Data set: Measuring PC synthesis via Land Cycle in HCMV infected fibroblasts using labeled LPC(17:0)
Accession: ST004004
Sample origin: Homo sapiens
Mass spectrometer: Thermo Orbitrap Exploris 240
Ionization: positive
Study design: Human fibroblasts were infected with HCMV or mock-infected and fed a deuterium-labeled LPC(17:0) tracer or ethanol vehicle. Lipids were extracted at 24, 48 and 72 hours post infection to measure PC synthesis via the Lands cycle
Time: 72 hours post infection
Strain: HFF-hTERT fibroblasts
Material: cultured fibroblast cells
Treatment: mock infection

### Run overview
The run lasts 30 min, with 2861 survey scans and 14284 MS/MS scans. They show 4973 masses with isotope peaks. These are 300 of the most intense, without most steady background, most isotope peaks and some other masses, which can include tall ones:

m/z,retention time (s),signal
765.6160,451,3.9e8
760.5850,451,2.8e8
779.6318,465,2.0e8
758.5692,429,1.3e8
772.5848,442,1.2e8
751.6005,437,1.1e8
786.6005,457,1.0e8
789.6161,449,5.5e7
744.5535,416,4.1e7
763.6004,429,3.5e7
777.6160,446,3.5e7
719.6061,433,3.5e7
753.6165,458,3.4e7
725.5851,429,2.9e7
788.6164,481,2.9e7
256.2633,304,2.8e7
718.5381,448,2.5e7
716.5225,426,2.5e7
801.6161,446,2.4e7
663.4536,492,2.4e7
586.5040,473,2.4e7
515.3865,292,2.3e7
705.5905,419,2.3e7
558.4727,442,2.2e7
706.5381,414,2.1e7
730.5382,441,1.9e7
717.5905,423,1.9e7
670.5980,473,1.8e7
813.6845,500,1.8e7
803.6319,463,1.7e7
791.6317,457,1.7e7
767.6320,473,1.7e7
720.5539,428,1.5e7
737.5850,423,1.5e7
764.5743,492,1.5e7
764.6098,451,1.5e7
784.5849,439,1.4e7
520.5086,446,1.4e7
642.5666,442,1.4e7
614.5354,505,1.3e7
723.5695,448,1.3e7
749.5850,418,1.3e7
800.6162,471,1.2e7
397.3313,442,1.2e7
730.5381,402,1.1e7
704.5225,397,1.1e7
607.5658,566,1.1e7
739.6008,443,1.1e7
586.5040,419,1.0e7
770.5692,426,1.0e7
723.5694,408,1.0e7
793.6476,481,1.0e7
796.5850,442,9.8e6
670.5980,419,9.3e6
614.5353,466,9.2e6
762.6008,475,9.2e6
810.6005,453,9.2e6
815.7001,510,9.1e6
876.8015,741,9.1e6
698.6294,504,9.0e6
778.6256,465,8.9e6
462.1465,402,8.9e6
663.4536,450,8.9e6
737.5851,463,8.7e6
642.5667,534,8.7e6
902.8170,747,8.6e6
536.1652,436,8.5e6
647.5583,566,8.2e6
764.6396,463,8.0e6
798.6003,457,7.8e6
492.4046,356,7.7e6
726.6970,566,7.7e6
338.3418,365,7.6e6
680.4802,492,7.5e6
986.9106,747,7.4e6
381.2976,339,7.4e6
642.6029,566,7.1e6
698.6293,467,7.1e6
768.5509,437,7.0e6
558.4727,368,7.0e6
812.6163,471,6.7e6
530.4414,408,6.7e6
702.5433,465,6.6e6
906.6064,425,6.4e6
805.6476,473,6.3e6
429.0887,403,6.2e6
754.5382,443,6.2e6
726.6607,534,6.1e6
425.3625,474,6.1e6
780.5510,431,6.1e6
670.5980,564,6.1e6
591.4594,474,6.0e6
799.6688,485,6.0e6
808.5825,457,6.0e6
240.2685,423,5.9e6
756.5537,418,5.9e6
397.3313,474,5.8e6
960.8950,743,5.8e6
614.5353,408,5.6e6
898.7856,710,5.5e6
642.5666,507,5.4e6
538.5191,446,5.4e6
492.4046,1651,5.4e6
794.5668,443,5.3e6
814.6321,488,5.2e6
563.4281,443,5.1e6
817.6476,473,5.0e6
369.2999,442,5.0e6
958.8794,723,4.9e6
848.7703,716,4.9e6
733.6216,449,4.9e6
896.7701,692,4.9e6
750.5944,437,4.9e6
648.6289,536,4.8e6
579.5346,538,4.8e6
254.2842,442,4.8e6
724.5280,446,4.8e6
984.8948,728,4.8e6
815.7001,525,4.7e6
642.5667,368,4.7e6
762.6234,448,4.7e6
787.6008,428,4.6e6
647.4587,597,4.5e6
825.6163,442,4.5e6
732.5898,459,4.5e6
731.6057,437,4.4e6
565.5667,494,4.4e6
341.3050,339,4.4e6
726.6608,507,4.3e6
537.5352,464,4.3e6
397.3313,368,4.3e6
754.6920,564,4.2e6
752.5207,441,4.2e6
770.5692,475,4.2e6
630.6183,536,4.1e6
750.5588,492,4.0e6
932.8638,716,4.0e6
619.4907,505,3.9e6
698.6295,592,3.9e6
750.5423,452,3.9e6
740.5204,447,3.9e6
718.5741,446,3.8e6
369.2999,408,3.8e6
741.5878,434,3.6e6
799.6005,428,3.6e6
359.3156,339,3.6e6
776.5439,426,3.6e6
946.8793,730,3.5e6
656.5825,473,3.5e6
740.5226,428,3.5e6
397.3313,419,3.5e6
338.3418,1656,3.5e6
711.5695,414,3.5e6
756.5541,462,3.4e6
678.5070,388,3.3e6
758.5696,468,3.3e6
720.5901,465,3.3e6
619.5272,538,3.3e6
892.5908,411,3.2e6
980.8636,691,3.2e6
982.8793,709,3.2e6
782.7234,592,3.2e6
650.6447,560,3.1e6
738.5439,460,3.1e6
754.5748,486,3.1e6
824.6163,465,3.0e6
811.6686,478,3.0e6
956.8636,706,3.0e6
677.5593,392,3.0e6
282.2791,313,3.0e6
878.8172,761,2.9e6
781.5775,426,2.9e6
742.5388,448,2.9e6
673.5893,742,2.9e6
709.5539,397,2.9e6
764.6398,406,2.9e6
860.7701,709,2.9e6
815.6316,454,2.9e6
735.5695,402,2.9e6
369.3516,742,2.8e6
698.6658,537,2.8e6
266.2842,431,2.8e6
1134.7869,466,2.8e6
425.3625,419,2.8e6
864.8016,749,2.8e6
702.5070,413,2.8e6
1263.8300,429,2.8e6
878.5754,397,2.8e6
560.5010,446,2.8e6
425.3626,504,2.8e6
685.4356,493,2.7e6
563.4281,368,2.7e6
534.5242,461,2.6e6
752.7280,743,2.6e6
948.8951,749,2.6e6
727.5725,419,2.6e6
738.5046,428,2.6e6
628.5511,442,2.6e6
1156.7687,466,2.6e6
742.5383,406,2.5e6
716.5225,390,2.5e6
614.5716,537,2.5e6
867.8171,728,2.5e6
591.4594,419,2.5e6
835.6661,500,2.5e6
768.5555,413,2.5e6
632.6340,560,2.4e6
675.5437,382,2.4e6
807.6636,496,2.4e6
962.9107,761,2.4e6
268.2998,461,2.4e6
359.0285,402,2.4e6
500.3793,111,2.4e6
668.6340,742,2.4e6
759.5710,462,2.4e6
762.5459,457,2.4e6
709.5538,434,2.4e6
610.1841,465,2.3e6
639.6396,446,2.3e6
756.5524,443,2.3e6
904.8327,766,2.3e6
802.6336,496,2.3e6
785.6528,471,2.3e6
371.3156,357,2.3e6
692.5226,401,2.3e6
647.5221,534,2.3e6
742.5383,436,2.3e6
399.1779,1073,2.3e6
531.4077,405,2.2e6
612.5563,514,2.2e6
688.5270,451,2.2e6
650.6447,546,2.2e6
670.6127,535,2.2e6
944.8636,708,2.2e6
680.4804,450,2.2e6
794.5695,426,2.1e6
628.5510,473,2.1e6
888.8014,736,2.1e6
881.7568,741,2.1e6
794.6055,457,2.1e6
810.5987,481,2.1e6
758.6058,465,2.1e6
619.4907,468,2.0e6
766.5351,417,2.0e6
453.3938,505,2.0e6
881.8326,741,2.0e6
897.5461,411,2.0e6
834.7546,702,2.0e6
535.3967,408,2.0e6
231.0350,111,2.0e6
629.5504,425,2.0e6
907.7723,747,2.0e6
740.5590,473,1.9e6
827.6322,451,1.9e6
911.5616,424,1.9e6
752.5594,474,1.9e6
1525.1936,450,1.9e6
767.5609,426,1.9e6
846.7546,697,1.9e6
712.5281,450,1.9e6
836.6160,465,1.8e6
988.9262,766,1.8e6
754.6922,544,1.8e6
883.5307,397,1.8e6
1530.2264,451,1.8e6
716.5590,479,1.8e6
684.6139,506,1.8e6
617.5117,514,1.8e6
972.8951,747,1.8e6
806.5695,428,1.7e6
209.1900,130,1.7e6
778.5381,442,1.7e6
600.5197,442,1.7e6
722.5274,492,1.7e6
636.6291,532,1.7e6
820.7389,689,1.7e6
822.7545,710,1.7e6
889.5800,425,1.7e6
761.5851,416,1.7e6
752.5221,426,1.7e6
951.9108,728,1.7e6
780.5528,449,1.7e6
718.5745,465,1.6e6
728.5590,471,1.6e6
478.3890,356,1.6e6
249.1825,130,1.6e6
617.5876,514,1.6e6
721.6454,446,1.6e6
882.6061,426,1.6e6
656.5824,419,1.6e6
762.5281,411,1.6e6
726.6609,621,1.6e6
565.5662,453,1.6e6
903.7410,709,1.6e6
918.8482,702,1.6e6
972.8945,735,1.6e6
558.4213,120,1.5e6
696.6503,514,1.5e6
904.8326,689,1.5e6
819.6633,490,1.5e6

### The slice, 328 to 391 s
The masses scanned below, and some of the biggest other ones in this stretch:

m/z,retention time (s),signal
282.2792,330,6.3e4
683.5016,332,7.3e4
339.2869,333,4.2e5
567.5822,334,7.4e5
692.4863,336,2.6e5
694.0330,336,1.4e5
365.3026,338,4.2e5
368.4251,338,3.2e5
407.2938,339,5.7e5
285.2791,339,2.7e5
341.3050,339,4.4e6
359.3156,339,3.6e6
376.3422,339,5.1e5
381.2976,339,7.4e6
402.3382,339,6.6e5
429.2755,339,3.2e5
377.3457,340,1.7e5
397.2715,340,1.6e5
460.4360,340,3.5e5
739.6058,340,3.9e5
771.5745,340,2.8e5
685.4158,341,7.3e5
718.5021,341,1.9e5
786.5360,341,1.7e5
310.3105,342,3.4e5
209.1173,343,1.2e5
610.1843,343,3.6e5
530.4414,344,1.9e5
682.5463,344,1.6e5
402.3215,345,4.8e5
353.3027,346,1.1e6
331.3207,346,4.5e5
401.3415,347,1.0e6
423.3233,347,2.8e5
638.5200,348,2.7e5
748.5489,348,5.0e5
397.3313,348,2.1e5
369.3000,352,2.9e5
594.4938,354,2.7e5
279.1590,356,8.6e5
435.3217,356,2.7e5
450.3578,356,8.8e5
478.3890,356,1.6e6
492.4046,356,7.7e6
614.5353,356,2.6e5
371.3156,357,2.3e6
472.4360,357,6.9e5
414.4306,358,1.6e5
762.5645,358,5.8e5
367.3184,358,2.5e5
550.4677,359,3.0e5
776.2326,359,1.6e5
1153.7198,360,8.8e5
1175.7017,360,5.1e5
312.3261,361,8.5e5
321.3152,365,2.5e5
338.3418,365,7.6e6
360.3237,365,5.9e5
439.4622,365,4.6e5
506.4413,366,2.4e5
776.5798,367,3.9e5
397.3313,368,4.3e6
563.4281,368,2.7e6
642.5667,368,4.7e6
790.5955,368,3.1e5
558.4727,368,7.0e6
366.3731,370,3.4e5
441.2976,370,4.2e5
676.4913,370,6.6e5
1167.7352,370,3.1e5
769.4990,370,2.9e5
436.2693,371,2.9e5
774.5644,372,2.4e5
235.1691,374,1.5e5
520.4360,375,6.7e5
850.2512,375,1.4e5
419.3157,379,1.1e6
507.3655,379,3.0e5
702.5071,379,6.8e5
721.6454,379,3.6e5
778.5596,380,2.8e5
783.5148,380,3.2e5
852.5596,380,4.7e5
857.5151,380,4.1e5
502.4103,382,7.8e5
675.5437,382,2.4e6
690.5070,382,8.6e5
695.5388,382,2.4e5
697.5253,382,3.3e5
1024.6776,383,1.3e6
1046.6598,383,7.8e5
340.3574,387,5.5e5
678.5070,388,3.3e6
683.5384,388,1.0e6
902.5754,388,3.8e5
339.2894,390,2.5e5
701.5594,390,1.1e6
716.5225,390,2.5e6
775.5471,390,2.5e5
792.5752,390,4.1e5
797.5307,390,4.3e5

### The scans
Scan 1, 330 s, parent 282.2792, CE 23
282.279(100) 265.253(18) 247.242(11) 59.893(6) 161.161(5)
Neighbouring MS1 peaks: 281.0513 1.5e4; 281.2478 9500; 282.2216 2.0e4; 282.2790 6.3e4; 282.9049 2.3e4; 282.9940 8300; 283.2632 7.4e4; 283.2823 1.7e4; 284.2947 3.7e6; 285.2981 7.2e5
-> The ion is C18H36NO+. Class: Fatty Acyls.
Peak formulas, by exact mass: 247.242 = C18H31+ loss of H2O + NH3 | 265.253 = C18H33O+ loss of NH3 | 282.279 = precursor

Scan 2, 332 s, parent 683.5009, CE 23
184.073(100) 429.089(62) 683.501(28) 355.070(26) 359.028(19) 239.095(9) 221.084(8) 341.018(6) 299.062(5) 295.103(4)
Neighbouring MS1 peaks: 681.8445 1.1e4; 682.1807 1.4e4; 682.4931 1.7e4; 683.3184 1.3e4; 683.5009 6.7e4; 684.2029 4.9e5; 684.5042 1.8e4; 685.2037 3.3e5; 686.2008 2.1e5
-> Likely siloxane background ion.

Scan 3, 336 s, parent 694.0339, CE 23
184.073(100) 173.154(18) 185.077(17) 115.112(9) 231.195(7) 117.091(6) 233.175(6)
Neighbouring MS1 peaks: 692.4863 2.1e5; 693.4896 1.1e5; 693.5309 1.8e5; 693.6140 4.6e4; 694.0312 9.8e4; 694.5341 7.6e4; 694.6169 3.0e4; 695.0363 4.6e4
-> Not annotated. The spectrum may be mixed.

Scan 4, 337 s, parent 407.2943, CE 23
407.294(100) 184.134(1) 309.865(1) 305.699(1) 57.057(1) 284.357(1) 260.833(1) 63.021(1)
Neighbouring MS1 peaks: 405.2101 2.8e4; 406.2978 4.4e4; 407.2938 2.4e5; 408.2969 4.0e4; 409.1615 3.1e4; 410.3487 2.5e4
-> Ion formula probably C28H39O2+. This ion alone may not settle the call.

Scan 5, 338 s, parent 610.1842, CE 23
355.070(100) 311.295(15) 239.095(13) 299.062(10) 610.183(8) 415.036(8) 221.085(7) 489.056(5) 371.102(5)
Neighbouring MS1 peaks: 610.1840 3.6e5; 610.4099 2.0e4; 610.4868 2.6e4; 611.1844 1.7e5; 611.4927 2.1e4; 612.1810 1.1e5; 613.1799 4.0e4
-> Likely siloxane background ion.

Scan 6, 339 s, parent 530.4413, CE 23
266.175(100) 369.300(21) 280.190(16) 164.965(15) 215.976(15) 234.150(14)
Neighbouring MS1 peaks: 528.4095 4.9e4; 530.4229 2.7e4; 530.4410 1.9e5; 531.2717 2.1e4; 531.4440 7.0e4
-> Ion formula probably C30H60NO6+.
Peak formulas, by exact mass: 234.150 = C14H20NO2+ | 266.175 = C15H24NO3+ | 280.190 = C16H26NO3+ | 369.300 = C22H41O4+

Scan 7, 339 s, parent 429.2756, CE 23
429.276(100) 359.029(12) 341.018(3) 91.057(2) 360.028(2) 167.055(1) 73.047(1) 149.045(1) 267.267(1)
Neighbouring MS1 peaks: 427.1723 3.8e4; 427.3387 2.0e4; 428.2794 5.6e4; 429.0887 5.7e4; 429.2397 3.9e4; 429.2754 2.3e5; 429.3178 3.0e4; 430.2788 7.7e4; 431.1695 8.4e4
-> Likely siloxane background ion.

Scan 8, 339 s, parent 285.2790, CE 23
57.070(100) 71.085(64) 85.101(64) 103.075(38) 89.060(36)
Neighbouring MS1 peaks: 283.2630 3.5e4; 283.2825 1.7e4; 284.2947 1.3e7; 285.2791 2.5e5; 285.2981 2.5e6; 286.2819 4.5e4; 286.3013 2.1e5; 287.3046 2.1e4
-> Ion C18H37O2+, likely [M+H]+ of C18H36O2; structure open. The spectrum may be mixed.
Chance of each structure for C18H36O2 [M+H]+: stearic acid, CCCCCCCCCCCCCCCCCC(=O)O 0.16 | other 0.84
Peak formulas, by exact mass: 57.070 = C4H9+ | 71.085 = C5H11+ | 85.101 = C6H13+ | 103.075 = C5H11O2+

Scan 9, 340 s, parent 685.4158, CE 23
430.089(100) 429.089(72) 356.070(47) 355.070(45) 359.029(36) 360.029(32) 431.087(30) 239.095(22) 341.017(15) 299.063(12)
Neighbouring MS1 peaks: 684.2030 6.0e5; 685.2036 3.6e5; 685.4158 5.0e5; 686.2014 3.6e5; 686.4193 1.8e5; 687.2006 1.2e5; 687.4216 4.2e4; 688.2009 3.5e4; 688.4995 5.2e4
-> Likely siloxane background ion.

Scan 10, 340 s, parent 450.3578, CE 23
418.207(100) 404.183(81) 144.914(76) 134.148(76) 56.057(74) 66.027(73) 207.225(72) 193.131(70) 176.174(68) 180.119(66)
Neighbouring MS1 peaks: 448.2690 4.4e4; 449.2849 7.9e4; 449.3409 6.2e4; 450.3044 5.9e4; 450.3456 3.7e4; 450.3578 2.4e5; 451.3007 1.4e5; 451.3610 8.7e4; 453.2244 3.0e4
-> Ion formula probably C27H48NO4+. This scan alone may not settle the call.

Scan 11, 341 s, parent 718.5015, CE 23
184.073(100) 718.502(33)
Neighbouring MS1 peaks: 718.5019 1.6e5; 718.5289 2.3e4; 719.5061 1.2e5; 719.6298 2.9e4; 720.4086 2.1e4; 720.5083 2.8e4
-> Ion formula probably C38H73NO9P+.
Peak formulas, by exact mass: 184.073 = C5H15NO4P+ | 718.502 = precursor

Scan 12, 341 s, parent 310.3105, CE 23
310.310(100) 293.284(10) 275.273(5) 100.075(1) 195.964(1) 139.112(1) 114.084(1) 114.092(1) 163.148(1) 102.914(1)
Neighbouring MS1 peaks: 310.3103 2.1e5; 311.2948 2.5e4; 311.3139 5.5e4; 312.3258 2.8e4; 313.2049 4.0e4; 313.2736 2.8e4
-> Probably FA 20:1 amide, C20H39NO, as [M+H]+.
Peak formulas, by exact mass: 100.075 = C5H10NO+ | 114.092 = C6H12NO+ | 139.112 = C9H15O+ | 163.148 = C12H19+ | 275.273 = C20H35+ loss of H2O + NH3 | 293.284 = C20H37O+ loss of NH3 | 310.310 = precursor

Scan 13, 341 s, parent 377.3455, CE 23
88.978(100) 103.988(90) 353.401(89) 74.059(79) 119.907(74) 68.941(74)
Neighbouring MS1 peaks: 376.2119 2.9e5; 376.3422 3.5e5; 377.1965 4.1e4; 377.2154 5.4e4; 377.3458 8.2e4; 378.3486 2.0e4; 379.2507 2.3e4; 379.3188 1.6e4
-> Ion formula probably C21H46NO4+. The selected precursor is its M+1 isotope peak. The spectrum may be mixed.

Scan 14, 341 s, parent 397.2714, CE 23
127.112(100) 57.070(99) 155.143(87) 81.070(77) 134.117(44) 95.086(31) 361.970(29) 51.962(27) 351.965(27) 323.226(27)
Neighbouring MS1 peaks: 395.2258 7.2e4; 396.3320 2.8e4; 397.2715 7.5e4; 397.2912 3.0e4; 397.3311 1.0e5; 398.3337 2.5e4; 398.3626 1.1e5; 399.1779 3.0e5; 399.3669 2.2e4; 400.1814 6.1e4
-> Ion formula probably C21H42KO4+. This ion alone may not settle the call. The spectrum may be mixed.
Peak formulas, by exact mass: 57.070 = C4H9+ | 81.070 = C6H9+ | 95.086 = C7H11+ | 127.112 = C8H15O+ | 155.143 = C10H19O+

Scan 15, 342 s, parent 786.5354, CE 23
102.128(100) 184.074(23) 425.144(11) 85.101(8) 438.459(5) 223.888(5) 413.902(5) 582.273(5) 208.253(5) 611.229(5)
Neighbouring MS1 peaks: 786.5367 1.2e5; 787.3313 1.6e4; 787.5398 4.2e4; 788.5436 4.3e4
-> No annotation.

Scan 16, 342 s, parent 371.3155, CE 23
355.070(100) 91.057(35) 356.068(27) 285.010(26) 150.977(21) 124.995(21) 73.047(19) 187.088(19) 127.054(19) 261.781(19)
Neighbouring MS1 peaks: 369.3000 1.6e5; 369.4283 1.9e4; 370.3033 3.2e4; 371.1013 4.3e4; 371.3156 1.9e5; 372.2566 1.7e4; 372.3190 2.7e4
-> Likely siloxane background ion. This scan alone may not settle the call.

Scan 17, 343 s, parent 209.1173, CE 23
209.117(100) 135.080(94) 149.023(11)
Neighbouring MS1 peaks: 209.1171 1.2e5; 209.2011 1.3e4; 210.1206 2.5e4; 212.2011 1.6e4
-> The ion is C12H17O3+.
Peak formulas, by exact mass: 135.080 = C9H11O+ loss of C3H6O2 | 209.117 = precursor

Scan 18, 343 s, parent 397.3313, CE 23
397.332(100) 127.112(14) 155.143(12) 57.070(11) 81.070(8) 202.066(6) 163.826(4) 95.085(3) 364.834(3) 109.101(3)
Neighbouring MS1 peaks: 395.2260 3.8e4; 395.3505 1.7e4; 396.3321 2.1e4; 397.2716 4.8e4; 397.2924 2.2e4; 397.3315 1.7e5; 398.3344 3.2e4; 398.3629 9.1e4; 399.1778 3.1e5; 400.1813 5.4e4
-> The ion is C24H45O4+.
Peak formulas, by exact mass: 57.070 = C4H9+ | 81.070 = C6H9+ | 95.085 = C7H11+ | 109.101 = C8H13+ | 127.112 = C8H15O+ | 155.143 = C10H19O+ | 397.332 = precursor

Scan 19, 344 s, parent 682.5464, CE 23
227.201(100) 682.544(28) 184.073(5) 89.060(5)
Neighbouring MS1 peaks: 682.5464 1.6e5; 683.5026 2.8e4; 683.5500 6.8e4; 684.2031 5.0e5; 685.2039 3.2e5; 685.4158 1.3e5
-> Ion formula probably C36H76NO10+.
Peak formulas, by exact mass: 227.201 = C14H27O2+ | 682.544 = precursor

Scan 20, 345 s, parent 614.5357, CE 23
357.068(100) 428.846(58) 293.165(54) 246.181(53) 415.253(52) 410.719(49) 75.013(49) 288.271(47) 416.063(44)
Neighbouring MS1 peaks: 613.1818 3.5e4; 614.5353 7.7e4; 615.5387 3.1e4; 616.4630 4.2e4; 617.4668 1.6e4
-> Ion formula probably C36H72NO6+. This scan alone may not settle the call. Some main peaks are unassigned, so the spectrum may be mixed.

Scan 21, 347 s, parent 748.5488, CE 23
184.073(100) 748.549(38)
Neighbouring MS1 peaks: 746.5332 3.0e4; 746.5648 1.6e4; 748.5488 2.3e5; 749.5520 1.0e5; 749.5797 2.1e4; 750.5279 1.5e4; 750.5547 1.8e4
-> Tentatively the lipid PC 32:1;O (C40H78NO9P, [M+H]+).
Peak formulas, by exact mass: 184.073 = C5H15NO4P+ | 748.549 = precursor

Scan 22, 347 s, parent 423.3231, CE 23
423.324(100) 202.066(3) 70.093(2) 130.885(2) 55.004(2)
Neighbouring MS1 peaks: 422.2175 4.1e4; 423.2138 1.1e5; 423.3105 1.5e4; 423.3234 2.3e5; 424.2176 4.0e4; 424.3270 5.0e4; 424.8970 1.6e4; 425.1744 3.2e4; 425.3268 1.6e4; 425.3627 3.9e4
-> Ion formula probably C27H44NaO2+. This ion alone may not settle the call.

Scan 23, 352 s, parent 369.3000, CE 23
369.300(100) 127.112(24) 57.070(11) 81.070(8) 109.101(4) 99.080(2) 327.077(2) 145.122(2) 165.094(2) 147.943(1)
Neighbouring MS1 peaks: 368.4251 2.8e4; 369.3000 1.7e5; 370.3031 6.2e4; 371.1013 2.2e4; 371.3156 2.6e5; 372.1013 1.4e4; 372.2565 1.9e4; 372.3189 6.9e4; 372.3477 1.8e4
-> The ion is C22H41O4+. May be an in-source fragment.
Peak formulas, by exact mass: 57.070 = C4H9+ | 81.070 = C6H9+ | 99.080 = C6H11O+ | 109.101 = C8H13+ | 127.112 = C8H15O+ | 145.122 = C8H17O2+ | 369.300 = precursor

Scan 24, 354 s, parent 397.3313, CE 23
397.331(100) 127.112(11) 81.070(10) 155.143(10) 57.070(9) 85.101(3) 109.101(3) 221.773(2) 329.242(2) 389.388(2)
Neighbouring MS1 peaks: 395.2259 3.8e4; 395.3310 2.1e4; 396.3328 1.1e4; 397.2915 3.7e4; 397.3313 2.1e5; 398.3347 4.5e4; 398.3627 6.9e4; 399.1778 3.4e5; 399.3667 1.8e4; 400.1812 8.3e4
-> The ion is C24H45O4+. May be an in-source fragment.
Peak formulas, by exact mass: 57.070 = C4H9+ | 81.070 = C6H9+ | 85.101 = C6H13+ | 109.101 = C8H13+ | 127.112 = C8H15O+ | 155.143 = C10H19O+ | 397.331 = precursor

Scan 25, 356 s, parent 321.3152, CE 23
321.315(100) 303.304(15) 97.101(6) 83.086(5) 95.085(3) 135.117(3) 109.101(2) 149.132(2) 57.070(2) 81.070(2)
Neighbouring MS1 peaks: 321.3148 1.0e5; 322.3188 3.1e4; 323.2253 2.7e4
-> The ion is C22H41O+.
Peak formulas, by exact mass: 57.070 = C4H9+ | 81.070 = C6H9+ | 83.086 = C6H11+ | 95.085 = C7H11+ | 97.101 = C7H13+ | 109.101 = C8H13+ | 135.117 = C10H15+ | 149.132 = C11H17+ | 303.304 = C22H39+ loss of H2O | 321.315 = precursor

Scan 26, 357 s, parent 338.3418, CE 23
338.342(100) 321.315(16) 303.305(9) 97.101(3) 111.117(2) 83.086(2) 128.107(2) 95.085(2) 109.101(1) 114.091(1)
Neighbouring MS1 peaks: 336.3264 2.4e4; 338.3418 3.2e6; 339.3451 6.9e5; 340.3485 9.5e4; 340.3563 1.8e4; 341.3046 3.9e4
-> The ion is C22H44NO+.
Peak formulas, by exact mass: 83.086 = C6H11+ | 95.085 = C7H11+ | 97.101 = C7H13+ | 109.101 = C8H13+ | 111.117 = C8H15+ | 114.091 = C6H12NO+ | 128.107 = C7H14NO+ | 303.305 = C22H39+ loss of H2O + NH3 | 321.315 = C22H41O+ loss of NH3 | 338.342 = precursor

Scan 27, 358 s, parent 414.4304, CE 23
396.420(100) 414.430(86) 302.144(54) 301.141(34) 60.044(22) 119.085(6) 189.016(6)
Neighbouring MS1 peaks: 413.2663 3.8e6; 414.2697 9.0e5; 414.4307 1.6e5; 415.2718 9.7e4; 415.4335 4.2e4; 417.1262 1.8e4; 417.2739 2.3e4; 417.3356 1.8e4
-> The ion is C26H56NO2+.
Chance of each structure for C26H52O2 [M+NH4]+: hexacosanoate, CCCCCCCCCCCCCCCCCCCCCCCCCC(=O)O 0.18 | other 0.82
Peak formulas, by exact mass: 60.044 = C2H6NO+ | 396.420 = C26H54NO+ loss of H2O | 414.430 = precursor

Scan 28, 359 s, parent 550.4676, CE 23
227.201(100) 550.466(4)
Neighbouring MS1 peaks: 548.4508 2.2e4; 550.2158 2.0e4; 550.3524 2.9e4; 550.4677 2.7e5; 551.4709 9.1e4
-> Ranked ion formulas (unconfirmed): C30H64NO7+ 0.81. The first would be C30H60O7 as [M+NH4]+.

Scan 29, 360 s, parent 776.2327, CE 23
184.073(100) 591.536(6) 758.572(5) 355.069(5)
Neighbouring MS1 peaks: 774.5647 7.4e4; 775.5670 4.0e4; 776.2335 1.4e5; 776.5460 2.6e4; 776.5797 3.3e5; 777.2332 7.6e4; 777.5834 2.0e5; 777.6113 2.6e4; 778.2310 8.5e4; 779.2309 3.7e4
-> Likely siloxane background ion. The spectrum may be mixed.

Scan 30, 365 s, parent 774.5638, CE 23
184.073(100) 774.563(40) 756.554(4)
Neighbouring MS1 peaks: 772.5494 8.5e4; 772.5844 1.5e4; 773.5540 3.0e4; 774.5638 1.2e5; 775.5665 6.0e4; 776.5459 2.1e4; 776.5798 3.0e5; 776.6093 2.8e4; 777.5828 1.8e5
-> The ion is C42H81NO9P+.
Peak formulas, by exact mass: 184.073 = C5H15NO4P+ | 756.554 = C42H79NO8P+ loss of H2O | 774.563 = precursor

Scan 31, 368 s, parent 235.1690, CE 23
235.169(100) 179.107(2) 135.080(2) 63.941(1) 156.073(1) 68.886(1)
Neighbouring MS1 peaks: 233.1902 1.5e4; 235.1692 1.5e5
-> The ion is C15H23O2+.
Chance of each structure for C15H22O2 [M+H]+: 5-methoxy-2,3,4-trimethyl-6-(3-methylbut-2-enyl)phenol, COc1c(C)c(C)c(C)c(O)c1CC=C(C)C 0.10 | other 0.90
Peak formulas, by exact mass: 135.080 = C9H11O+ | 179.107 = C11H15O2+ loss of C4H8 | 235.169 = precursor

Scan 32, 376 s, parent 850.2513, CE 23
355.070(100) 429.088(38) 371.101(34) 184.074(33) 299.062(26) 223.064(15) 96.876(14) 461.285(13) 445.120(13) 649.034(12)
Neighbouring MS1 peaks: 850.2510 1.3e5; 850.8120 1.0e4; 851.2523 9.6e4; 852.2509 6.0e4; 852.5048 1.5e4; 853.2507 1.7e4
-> Likely siloxane background ion.

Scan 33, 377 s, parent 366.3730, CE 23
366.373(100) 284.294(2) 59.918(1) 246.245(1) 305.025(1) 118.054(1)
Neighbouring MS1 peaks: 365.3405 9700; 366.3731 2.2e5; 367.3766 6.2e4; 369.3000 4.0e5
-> Ion formula probably C24H48NO+.

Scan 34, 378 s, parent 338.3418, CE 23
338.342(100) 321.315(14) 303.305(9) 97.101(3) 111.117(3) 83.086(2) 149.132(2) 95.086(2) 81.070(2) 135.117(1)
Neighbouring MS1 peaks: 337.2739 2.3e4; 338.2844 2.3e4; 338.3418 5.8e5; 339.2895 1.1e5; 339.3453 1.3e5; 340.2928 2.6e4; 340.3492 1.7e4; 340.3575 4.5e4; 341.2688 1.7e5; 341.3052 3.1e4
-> The ion is C22H44NO+.
Peak formulas, by exact mass: 81.070 = C6H9+ | 83.086 = C6H11+ | 95.086 = C7H11+ | 97.101 = C7H13+ | 111.117 = C8H15+ | 135.117 = C10H15+ | 149.132 = C11H17+ | 303.305 = C22H39+ loss of H2O + NH3 | 321.315 = C22H41O+ loss of NH3 | 338.342 = precursor

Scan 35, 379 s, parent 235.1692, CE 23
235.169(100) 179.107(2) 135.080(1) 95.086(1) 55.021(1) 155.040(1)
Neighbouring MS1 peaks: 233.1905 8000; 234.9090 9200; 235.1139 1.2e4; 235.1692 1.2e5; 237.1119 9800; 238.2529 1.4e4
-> The ion is C15H23O2+.
Peak formulas, by exact mass: 95.086 = C7H11+ | 135.080 = C9H11O+ | 179.107 = C11H15O2+ loss of C4H8 | 235.169 = precursor

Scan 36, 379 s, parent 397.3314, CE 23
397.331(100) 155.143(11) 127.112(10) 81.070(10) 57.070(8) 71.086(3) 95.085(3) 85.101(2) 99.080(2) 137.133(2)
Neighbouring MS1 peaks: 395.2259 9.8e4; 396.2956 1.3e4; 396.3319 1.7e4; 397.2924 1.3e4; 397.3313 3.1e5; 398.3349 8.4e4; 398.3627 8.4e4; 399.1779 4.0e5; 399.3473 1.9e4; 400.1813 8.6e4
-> The ion is C24H45O4+. Class: Fatty Acyls. May be an in-source fragment.
Peak formulas, by exact mass: 57.070 = C4H9+ | 71.086 = C5H11+ | 81.070 = C6H9+ | 85.101 = C6H13+ | 95.085 = C7H11+ | 99.080 = C6H11O+ | 127.112 = C8H15O+ | 137.133 = C10H17+ | 155.143 = C10H19O+ | 397.331 = precursor

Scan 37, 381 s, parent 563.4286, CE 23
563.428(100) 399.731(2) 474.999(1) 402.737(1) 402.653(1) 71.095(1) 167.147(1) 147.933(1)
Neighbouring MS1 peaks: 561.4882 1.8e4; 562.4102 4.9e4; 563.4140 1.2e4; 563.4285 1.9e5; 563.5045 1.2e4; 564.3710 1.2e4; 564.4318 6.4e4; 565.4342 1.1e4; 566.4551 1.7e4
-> Ion formula probably C32H60NaO6+. This scan alone may not settle the call.

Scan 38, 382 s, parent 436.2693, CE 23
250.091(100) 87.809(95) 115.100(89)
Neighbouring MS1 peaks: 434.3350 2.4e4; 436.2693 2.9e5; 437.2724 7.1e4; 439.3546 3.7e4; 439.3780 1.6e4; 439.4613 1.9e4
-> Ion formula probably C24H38NO6+. This ion alone may not settle the call. Some main peaks are unassigned, so the spectrum may be mixed.

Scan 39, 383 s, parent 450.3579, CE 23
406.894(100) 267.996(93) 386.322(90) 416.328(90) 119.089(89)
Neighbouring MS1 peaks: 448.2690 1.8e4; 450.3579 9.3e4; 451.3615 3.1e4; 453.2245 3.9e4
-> Ion formula probably C27H48NO4+.

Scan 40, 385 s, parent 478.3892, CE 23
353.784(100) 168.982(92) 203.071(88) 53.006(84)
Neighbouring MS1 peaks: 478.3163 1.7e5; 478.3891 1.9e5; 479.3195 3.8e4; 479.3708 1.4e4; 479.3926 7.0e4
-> Ion formula probably C29H52NO4+. This scan alone may not settle the call. Some main peaks are unassigned, so the spectrum may be mixed.

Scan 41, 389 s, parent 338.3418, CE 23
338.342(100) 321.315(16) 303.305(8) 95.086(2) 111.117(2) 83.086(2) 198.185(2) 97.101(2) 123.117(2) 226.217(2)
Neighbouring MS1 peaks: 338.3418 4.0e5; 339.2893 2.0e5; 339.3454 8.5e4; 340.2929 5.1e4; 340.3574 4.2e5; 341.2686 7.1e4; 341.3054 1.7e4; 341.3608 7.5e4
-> Ion C22H44NO+, likely [M+H]+ of C22H43NO; structure open. Class: Fatty Acyls.
Peak formulas, by exact mass: 83.086 = C6H11+ | 95.086 = C7H11+ | 97.101 = C7H13+ | 111.117 = C8H15+ | 123.117 = C9H15+ | 198.185 = C12H24NO+ | 226.217 = C14H28NO+ | 303.305 = C22H39+ loss of H2O + NH3 | 321.315 = C22H41O+ loss of NH3 | 338.342 = precursor

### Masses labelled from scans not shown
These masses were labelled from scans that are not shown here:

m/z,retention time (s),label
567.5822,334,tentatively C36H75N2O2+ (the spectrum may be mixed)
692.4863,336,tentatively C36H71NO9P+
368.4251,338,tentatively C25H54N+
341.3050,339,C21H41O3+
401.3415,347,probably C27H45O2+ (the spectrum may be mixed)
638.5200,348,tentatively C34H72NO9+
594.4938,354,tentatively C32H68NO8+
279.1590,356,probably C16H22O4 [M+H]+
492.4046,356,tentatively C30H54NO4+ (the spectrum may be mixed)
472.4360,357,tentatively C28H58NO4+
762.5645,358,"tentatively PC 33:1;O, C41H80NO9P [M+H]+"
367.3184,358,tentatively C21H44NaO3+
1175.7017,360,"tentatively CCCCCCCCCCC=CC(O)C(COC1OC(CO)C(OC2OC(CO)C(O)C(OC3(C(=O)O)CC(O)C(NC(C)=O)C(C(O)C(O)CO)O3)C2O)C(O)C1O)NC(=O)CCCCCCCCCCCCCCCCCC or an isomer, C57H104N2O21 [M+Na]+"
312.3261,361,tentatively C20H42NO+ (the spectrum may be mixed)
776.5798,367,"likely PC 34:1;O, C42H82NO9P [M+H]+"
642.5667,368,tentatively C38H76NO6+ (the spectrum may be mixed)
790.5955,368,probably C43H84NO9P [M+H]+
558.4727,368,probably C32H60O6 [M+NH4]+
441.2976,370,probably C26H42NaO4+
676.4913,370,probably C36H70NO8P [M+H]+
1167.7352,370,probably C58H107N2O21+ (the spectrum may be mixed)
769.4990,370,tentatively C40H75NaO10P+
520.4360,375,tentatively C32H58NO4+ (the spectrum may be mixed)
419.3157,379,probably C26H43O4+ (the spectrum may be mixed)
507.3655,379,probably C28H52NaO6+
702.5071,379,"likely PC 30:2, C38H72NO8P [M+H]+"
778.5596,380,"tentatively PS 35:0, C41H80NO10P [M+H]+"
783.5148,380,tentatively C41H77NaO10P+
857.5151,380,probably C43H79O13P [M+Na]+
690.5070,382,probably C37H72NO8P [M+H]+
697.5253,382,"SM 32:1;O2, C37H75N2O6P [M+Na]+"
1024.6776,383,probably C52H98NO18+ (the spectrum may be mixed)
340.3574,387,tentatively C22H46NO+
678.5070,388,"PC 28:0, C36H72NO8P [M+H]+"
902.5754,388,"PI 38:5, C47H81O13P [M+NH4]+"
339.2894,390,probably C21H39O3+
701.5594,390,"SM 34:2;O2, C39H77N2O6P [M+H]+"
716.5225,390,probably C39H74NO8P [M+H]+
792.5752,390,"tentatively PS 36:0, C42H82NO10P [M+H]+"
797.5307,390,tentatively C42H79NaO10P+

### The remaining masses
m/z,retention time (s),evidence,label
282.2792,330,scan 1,C18H36NO+
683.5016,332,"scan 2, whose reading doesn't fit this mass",unassigned
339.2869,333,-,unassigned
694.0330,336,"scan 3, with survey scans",probably an isotope peak of 693.5308
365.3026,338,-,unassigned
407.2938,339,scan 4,tentatively C28H39O2+
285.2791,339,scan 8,probably C18H36O2 [M+H]+ (the spectrum may be mixed)
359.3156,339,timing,probably [M+H]+ of the molecule that gives 397.2715 (tentatively C21H42O4)
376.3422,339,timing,probably [M+NH4]+ of the molecule that gives 397.2715 (tentatively C21H42O4)
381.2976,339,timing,probably [M+Na]+ of the molecule that gives 397.2715 (tentatively C21H42O4)
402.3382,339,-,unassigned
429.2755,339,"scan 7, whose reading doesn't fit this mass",unassigned
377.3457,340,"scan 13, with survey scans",probably an isotope peak of 376.3422
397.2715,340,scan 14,"tentatively C21H42KO4+ (the spectrum may be mixed), which with 359.3156, 381.2976 and 376.3422 fits [M+K]+ of C21H42O4"
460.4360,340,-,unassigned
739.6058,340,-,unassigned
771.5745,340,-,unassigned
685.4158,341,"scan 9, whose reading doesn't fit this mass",unassigned
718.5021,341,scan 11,tentatively C38H73NO9P+
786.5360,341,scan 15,unassigned
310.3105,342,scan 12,"likely FA 20:1 amide, C20H39NO [M+H]+"
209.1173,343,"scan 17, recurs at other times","C12H17O3+ (perhaps background, or a peak's tail)"
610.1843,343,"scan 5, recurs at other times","probably a siloxane background ion (perhaps background, or a peak's tail)"
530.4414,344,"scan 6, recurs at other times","tentatively C30H60NO6+ (perhaps background, or a peak's tail)"
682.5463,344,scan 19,tentatively C36H76NO10+
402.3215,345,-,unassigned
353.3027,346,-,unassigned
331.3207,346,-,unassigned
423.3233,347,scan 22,tentatively C27H44NaO2+
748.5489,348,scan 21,"tentatively PC 32:1;O, C40H78NO9P [M+H]+"
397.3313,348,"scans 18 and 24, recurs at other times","C24H45O4+ (perhaps background, or a peak's tail)"
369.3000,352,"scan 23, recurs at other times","C22H41O4+ (perhaps background, or a peak's tail)"
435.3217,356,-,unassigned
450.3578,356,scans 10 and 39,tentatively C27H48NO4+
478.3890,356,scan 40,tentatively C29H52NO4+ (the spectrum may be mixed)
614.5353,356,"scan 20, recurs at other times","tentatively C36H72NO6+ (the spectrum may be mixed) (perhaps background, or a peak's tail)"
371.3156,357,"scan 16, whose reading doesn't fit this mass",unassigned
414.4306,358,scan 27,C26H56NO2+
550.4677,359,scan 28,unassigned
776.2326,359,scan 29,probably a siloxane background ion
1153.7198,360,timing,probably [M+H]+ of the molecule that gives 1175.7017 (C57H104N2O21)
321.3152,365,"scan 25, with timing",probably [M+H-NH3]+ of the molecule that gives 338.3418 (C22H43NO)
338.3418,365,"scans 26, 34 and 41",probably C22H43NO [M+H]+
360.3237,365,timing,probably [M+Na]+ of the molecule that gives 338.3418 (C22H43NO)
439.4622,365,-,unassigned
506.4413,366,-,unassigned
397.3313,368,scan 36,C24H45O4+
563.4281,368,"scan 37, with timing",probably [M+Na]+ of the molecule that gives 558.4727 (C32H60O6)
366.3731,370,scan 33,tentatively C24H48NO+
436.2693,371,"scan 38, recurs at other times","tentatively C24H38NO6+ (the spectrum may be mixed) (perhaps background, or a peak's tail)"
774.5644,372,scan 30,C42H81NO9P+
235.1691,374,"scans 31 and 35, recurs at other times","C15H23O2+ (perhaps background, or a peak's tail)"
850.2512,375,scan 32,probably a siloxane background ion
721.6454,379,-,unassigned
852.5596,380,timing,probably [M+NH4]+ of the molecule that gives 857.5151 (C43H79O13P)
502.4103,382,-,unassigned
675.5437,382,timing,probably [M+H]+ of the molecule that gives 697.5253 (SM 32:1;O2)
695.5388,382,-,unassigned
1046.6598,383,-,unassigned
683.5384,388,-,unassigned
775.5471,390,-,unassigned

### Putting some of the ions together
- At 340 s, 4 masses probably come from one molecule, C21H42O4: 397.2715 [M+K]+, 359.3156 [M+H]+, 381.2976 [M+Na]+ and 376.3422 [M+NH4]+.
- At 360 s, 2 masses probably come from one molecule, tentatively CCCCCCCCCCC=CC(O)C(COC1OC(CO)C(OC2OC(CO)C(O)C(OC3(C(=O)O)CC(O)C(NC(C)=O)C(C(O)C(O)CO)O3)C2O)C(O)C1O)NC(=O)CCCCCCCCCCCCCCCCCC or an isomer (C57H104N2O21): 1175.7017 [M+Na]+ and 1153.7198 [M+H]+.
- At 365 s, 3 masses probably come from one molecule, C22H43NO: 338.3418 [M+H]+, 360.3237 [M+Na]+ and 321.3152 [M+H-NH3]+.
- At 368 s, 2 masses probably come from one molecule, C32H60O6: 558.4727 [M+NH4]+ and 563.4281 [M+Na]+.
- At 380 s, 2 masses probably come from one molecule, C43H79O13P: 857.5151 [M+Na]+ and 852.5596 [M+NH4]+.
- At 382 s, 2 masses probably come from one molecule, SM 32:1;O2 (C37H75N2O6P): 697.5253 [M+Na]+ and 675.5437 [M+H]+.